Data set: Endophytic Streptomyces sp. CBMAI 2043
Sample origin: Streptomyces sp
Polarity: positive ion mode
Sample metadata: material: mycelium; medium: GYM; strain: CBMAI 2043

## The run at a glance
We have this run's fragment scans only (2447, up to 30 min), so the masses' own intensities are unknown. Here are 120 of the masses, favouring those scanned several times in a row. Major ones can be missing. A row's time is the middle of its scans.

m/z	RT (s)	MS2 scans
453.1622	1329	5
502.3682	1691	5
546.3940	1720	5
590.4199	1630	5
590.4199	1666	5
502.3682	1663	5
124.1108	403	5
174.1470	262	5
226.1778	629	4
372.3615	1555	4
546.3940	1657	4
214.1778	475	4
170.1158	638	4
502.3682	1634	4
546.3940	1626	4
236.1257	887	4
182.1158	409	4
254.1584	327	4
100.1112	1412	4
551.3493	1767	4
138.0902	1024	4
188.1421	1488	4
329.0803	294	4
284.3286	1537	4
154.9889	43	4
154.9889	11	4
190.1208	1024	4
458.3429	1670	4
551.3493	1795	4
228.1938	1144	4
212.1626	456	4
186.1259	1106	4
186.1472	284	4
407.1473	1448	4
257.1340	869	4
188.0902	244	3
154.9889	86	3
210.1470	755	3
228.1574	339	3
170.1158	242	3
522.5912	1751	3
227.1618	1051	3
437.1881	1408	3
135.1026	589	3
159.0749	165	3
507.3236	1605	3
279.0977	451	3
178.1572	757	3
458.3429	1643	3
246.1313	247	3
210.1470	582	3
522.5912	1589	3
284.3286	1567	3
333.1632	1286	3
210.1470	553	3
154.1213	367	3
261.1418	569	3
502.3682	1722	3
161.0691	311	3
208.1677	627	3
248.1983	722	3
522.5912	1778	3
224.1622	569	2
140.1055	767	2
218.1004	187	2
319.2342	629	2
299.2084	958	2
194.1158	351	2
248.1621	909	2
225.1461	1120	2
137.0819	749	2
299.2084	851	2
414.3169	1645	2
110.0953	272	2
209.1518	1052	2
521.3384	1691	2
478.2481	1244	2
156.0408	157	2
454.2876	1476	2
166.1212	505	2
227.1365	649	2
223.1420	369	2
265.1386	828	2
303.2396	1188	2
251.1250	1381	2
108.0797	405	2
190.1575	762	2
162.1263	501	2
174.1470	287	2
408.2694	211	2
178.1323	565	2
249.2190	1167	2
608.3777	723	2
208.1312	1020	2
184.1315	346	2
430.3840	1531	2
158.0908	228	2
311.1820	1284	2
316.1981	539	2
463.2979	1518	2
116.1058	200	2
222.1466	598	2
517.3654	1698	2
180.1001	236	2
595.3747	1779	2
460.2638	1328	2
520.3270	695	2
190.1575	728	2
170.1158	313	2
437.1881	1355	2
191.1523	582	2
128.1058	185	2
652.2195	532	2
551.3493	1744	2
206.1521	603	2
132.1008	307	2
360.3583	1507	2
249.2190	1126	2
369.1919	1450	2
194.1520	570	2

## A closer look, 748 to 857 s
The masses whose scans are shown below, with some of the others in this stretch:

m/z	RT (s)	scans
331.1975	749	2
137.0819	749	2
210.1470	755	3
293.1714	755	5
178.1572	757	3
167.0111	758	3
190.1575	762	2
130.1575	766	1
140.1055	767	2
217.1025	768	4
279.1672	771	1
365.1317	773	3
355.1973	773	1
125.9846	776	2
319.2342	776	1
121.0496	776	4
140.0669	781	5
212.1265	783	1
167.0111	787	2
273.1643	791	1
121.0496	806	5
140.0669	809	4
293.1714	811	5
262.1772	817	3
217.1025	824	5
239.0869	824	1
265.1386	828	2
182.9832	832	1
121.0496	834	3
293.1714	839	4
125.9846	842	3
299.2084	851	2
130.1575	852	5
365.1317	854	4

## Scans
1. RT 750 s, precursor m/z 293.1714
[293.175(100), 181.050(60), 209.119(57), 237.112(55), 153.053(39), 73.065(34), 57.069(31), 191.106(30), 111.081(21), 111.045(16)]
Ion formula probably C17H25O4+. A better scan would help confirm this. Confidence 0.85.
Fragment ions: 293.175: precursor; 237.112: C13H17O4+ (loss of C4H8); 191.106: C12H15O2+; 181.050: C9H9O4+; 111.081: C7H11O+; 73.065: C4H9O+; 57.069: C4H9+

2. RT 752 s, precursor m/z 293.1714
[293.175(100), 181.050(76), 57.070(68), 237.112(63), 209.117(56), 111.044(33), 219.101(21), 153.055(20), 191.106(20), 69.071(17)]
Ion formula probably C17H25O4+. A better scan would help confirm this. Confidence 0.82.
Fragment ions: 293.175: precursor; 237.112: C13H17O4+ (loss of C4H8); 219.101: C13H15O3+ (loss of C4H10O); 209.117: C12H17O3+ (loss of C5H8O); 181.050: C9H9O4+; 153.055: C8H9O3+; 111.044: C6H7O2+; 57.070: C4H9+

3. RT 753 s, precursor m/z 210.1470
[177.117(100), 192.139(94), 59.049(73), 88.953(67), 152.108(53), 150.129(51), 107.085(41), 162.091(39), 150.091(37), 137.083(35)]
Precursor loses H2O to 192.139, C2H4O2 to 150.129. Low-mass fragments fit 152.108 C9H14NO+, 150.091 C9H12NO+, 107.085 C8H11+, 59.049 C3H7O+.

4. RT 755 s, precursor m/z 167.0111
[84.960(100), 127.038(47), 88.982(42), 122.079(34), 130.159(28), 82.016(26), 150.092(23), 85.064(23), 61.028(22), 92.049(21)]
Low-mass fragments fit 92.049 C6H6N+, 61.028 C2H5O2+.

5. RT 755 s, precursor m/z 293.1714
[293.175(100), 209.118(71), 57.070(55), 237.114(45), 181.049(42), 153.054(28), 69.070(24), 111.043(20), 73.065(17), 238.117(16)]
Ion formula probably C17H25O4+. A better scan would help confirm this. Confidence 0.81.
Fragment ions: 293.175: precursor; 209.118: C12H17O3+ (loss of C5H8O); 181.049: C9H9O4+; 153.054: C8H9O3+; 111.043: C6H7O2+; 73.065: C4H9O+; 69.070: C5H9+; 57.070: C4H9+

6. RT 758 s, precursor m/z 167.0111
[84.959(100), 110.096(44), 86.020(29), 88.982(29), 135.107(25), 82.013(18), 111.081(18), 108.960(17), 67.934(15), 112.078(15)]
Not annotated.

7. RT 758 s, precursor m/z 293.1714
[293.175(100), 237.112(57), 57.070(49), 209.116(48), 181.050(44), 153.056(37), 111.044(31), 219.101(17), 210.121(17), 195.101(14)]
Ranked ion formulas (unconfirmed): C17H25O4+ 0.39. Precursor loses C4H8 to 237.112. Low-mass fragments fit 111.044 C6H7O2+, 57.070 C4H9+.

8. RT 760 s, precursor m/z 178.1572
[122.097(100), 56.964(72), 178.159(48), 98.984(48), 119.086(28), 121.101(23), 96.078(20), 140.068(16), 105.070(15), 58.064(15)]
Likely formula C12H19N ([M+H]+, ion C12H20N+).

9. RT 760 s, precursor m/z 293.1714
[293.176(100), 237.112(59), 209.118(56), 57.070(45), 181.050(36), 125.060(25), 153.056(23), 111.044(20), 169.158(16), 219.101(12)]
Ion formula probably C17H25O4+. A better scan would help confirm this. Confidence 0.82.
Fragment ions: 293.176: precursor; 237.112: C13H17O4+ (loss of C4H8); 219.101: C13H15O3+ (loss of C4H10O); 209.118: C12H17O3+ (loss of C5H8O); 181.050: C9H9O4+; 125.060: C7H9O2+; 111.044: C6H7O2+; 57.070: C4H9+

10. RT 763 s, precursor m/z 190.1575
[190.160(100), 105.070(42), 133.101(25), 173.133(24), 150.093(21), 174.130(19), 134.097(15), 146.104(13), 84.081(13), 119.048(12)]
Likely formula C13H19N ([M+H]+, ion C13H20N+).

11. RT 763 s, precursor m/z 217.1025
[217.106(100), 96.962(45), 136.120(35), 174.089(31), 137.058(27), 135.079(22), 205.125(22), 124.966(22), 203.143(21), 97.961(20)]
No annotation.

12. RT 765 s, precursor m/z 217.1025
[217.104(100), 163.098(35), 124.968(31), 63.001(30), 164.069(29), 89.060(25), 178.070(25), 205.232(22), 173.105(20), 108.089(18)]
Low-mass fragments fit 89.060 C4H9O2+. Possible markers: 89.060 (polyethylene glycol unit).

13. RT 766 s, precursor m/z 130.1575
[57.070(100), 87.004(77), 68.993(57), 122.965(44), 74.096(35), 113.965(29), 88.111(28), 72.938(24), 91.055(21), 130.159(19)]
Ion formula probably C8H20N+. Some main peaks are unassigned, so the spectrum may be mixed.

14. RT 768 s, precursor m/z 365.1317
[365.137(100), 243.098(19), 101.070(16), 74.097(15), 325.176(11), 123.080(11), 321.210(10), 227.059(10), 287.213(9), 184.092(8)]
Low-mass fragments fit 74.097 C4H12N+.

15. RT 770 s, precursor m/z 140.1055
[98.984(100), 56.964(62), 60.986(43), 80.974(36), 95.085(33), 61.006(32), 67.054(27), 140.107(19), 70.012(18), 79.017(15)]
Ion formula C8H14NO+; adduct and structure open. Some main peaks are unassigned, so the spectrum may be mixed.

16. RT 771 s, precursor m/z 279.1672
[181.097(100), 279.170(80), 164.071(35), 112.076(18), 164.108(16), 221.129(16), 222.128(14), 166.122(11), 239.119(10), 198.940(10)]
Ranked ion formulas (unconfirmed): C15H23N2O3+ 0.28. Low-mass fragments fit 112.076 C6H10NO+.

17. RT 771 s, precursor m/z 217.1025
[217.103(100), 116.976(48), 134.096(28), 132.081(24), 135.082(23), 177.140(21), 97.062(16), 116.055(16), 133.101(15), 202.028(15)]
Not annotated.

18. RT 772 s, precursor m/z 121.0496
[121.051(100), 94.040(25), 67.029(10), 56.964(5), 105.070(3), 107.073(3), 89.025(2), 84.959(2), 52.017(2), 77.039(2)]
Tentatively Purine, c1ncc2nc[nH]c2n1 (C5H4N4, [M+H]+). A better scan would help confirm this. Confidence 0.67.
Candidates for C5H4N4 [M+H]+, with the chance of each: Purine, c1ncc2nc[nH]c2n1: 67%; 2-(1H-azirin-2-yl)-1,3,5-triazine, C1=C(c2ncncn2)N1: 5%; 1H-pyrrolo[2,3-d]imidazol-5-imine, N=C1C=c2[nH]cnc2=N1: 5%; 2,4,7,8-tetrazabicyclo[4.2.1]nona-1(8),2,4,6(9)-tetraene, C1=NC=Nc2cc1[nH]n2: 3%; none of these: 20%
Fragment ions: 121.051: precursor; 94.040: C4H4N3+ (loss of HCN); 67.029: C3H3N2+ (loss of C2H2N2)

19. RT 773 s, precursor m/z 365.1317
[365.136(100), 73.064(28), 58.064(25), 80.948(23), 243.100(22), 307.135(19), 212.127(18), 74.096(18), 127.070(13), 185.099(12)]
Low-mass fragments fit 74.096 C4H12N+, 58.064 C3H8N+.

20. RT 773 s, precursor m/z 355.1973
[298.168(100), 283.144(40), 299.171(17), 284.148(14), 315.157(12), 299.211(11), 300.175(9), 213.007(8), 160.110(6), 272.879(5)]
Ion formula probably C21H27N2O3+. A better scan would help confirm this. Confidence 0.84.
Fragment ions: 299.211: C19H27N2O+ (loss of C2O2); 298.168: C18H22N2O2+•; 283.144: C17H19N2O2+ (loss of C4H8O)

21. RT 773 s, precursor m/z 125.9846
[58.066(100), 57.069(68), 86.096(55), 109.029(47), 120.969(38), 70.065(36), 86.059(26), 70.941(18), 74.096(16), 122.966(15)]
Unassigned.

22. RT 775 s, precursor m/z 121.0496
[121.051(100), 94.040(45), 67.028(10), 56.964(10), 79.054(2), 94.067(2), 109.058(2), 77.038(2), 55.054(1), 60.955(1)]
Tentatively Purine, c1ncc2nc[nH]c2n1 (C5H4N4, [M+H]+). Confidence 0.69.
Candidates for C5H4N4 [M+H]+, with the chance of each: Purine, c1ncc2nc[nH]c2n1: 69%; 2,4,7,8-tetrazabicyclo[4.2.1]nona-1(8),2,4,6(9)-tetraene, C1=NC=Nc2cc1[nH]n2: 3%; none of these: 28%
Fragment ions: 121.051: precursor; 94.040: C4H4N3+ (loss of HCN); 67.028: C3H3N2+ (loss of C2H2N2)

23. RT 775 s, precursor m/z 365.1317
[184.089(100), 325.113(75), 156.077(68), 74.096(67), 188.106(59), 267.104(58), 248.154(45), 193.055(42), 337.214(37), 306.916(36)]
Low-mass fragments fit 156.077 C6H10N3O2+, 74.096 C4H12N+.

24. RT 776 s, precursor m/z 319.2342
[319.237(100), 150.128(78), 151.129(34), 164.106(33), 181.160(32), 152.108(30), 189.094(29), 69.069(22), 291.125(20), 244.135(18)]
Low-mass fragments fit 152.108 C9H14NO+, 150.128 C10H16N+, 69.069 C5H9+.

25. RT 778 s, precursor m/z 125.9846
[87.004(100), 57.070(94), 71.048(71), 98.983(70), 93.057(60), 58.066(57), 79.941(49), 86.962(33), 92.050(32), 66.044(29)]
No confident match or formula.

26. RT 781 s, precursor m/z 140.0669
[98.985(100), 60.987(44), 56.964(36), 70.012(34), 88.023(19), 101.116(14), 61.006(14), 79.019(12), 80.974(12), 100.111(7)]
Ion formula C5H11NNaO2+; adduct and structure open. Another ion of the same compound would help confirm this. Some main peaks are unassigned, so the spectrum may be mixed.

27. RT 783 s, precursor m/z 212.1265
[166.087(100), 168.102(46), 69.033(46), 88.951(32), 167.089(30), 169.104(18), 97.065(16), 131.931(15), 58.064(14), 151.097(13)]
Ion formula probably C11H18NO3+. A better scan would help confirm this. Confidence 0.89.
Fragment ions: 168.102: C9H14NO2+ (loss of C2H4O); 166.087: C9H12NO2+ (loss of C2H6O); 97.065: C6H9O+; 69.033: C4H5O+; 58.064: C3H8N+

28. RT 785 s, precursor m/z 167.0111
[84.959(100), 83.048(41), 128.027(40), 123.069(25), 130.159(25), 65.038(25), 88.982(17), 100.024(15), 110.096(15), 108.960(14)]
Not annotated.

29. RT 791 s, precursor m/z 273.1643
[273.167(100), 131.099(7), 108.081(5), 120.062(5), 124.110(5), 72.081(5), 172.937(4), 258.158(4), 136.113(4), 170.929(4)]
Low-mass fragments fit 136.113 C9H14N+, 108.081 C7H10N+, 72.081 C4H10N+.

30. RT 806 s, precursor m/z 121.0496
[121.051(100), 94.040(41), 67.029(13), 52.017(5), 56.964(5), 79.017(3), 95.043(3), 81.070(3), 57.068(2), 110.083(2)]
Tentatively Purine, c1ncc2nc[nH]c2n1 (C5H4N4, [M+H]+). Confidence 0.69.
Candidates for C5H4N4 [M+H]+, with the chance of each: Purine, c1ncc2nc[nH]c2n1: 69%; 2,4,7,8-tetrazabicyclo[4.2.1]nona-1(8),2,4,6(9)-tetraene, C1=NC=Nc2cc1[nH]n2: 3%; none of these: 28%
Fragment ions: 121.051: precursor; 94.040: C4H4N3+ (loss of HCN); 67.029: C3H3N2+ (loss of C2H2N2)

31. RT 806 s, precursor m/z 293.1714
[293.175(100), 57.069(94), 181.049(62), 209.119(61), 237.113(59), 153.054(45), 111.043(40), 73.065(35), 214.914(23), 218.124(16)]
Ion formula probably C17H25O4+. A better scan would help confirm this. Confidence 0.87.
Fragment ions: 293.175: precursor; 237.113: C13H17O4+ (loss of C4H8); 181.049: C9H9O4+; 153.054: C8H9O3+; 111.043: C6H7O2+; 73.065: C4H9O+; 57.069: C4H9+

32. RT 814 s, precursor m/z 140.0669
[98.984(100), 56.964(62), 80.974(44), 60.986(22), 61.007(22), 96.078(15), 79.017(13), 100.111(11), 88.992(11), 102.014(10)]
Precursor loses CO2 to 96.078.

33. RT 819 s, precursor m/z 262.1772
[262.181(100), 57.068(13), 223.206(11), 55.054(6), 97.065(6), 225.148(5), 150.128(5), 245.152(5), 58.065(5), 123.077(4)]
Ion formula probably C16H24NO2+.

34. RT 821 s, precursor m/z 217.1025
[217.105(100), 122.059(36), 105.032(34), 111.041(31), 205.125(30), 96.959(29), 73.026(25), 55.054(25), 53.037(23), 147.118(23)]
Low-mass fragments fit 55.054 C4H7+.

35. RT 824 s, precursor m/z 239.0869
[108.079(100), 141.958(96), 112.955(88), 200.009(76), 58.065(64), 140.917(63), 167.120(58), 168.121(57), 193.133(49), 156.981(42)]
No annotation.

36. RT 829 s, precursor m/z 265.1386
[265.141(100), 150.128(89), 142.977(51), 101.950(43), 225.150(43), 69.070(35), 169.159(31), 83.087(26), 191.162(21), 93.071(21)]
Low-mass fragments fit 150.128 C10H16N+, 69.070 C5H9+.

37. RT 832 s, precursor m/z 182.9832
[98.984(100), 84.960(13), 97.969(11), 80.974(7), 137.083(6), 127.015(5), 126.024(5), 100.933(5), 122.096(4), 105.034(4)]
Reads as inorganic or metal-containing ion. Confidence 0.80.

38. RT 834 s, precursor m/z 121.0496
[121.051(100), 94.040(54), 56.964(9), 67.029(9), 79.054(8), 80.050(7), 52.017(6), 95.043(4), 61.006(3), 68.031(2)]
Likely formula C5H4N4 ([M+H]+, ion C5H5N4+). A better scan would help confirm this. Confidence 0.93.
Candidates for C5H4N4 [M+H]+, with the chance of each: Purine, c1ncc2nc[nH]c2n1: 34%; 1H-pyrrolo[2,3-d]imidazol-5-imine, N=C1C=c2[nH]cnc2=N1: 5%; 2-(1H-azirin-2-yl)-1,3,5-triazine, C1=C(c2ncncn2)N1: 4%; 2,4,7,8-tetrazabicyclo[4.2.1]nona-1(8),2,4,6(9)-tetraene, C1=NC=Nc2cc1[nH]n2: 3%; none of these: 54%
Fragment ions: 121.051: precursor; 94.040: C4H4N3+ (loss of HCN); 67.029: C3H3N2+ (loss of C2H2N2)

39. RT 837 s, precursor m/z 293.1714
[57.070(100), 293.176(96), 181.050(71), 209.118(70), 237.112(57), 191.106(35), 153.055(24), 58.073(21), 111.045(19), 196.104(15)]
Ranked ion formulas (unconfirmed): C17H25O4+ 0.53. The first would be C17H24O4 as [M+H]+. Under C17H25O4+: assigned product ions: 237.112 C13H17O4+, 209.118 C12H17O3+, 191.106 C12H15O2+, 181.050 C9H9O4+, 153.055 C8H9O3+, 111.045 C6H7O2+, 57.070 C4H9+. Precursor loses C4H8 to 237.112.

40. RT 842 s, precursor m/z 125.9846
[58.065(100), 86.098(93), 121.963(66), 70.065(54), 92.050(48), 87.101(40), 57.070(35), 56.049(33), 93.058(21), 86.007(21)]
No confident match or formula.

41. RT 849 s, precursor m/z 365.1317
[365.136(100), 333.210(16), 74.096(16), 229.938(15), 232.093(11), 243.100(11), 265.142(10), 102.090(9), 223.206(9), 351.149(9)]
Low-mass fragments fit 74.096 C4H12N+.

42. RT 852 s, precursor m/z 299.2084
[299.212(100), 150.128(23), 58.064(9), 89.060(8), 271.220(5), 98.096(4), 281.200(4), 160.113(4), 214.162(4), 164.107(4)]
Precursor loses H2O to 281.200. Low-mass fragments fit 160.113 C11H14N+, 150.128 C10H16N+, 98.096 C6H12N+, 89.060 C4H9O2+, 58.064 C3H8N+. Possible markers: 89.060 (polyethylene glycol unit).

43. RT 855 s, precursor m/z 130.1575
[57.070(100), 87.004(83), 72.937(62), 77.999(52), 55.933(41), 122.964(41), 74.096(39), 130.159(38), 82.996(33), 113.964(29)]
Ion formula probably C8H20N+. Some main peaks are unassigned, so the spectrum may be mixed.

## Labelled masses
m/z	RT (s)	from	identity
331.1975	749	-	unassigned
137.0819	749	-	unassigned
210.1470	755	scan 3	unassigned
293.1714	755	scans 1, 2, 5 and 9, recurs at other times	tentatively C17H25O4+ (perhaps background, or a peak's tail)
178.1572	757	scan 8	probably C12H19N [M+H]+
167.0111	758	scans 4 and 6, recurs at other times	unassigned (perhaps background, or a peak's tail)
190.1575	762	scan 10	probably C13H19N [M+H]+
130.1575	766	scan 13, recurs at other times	tentatively C8H20N+ (the spectrum may be mixed) (perhaps background, or a peak's tail)
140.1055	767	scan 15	probably C8H14NO+ (the spectrum may be mixed)
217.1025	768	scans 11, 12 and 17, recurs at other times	unassigned (perhaps background, or a peak's tail)
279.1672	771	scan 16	unassigned
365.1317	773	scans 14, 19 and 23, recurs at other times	unassigned (perhaps background, or a peak's tail)
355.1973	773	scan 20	tentatively C21H27N2O3+
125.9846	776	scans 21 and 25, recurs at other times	unassigned (perhaps background, or a peak's tail)
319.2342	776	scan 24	unassigned
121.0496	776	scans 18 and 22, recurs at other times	tentatively Purine, C5H4N4 [M+H]+ (perhaps background, or a peak's tail)
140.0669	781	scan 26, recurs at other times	probably C5H11NNaO2+ (the spectrum may be mixed) (perhaps background, or a peak's tail)
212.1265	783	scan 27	tentatively C11H18NO3+
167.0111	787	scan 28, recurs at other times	unassigned (perhaps background, or a peak's tail)
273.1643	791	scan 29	unassigned
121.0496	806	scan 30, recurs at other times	tentatively Purine, C5H4N4 [M+H]+ (perhaps background, or a peak's tail)
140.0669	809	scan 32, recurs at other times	unassigned (perhaps background, or a peak's tail)
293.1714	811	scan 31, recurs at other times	tentatively C17H25O4+ (perhaps background, or a peak's tail)
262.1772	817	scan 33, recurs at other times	tentatively C16H24NO2+ (perhaps background, or a peak's tail)
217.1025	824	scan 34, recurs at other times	unassigned (perhaps background, or a peak's tail)
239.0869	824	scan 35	unassigned
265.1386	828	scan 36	unassigned
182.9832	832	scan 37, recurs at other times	probably an inorganic or metal-containing ion (perhaps background, or a peak's tail)
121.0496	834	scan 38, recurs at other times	probably C5H4N4 [M+H]+ (perhaps background, or a peak's tail)
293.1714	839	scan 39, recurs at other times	unassigned (perhaps background, or a peak's tail)
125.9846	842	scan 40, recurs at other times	unassigned (perhaps background, or a peak's tail)
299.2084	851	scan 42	unassigned
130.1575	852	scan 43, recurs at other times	tentatively C8H20N+ (the spectrum may be mixed) (perhaps background, or a peak's tail)
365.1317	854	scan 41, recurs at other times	unassigned (perhaps background, or a peak's tail)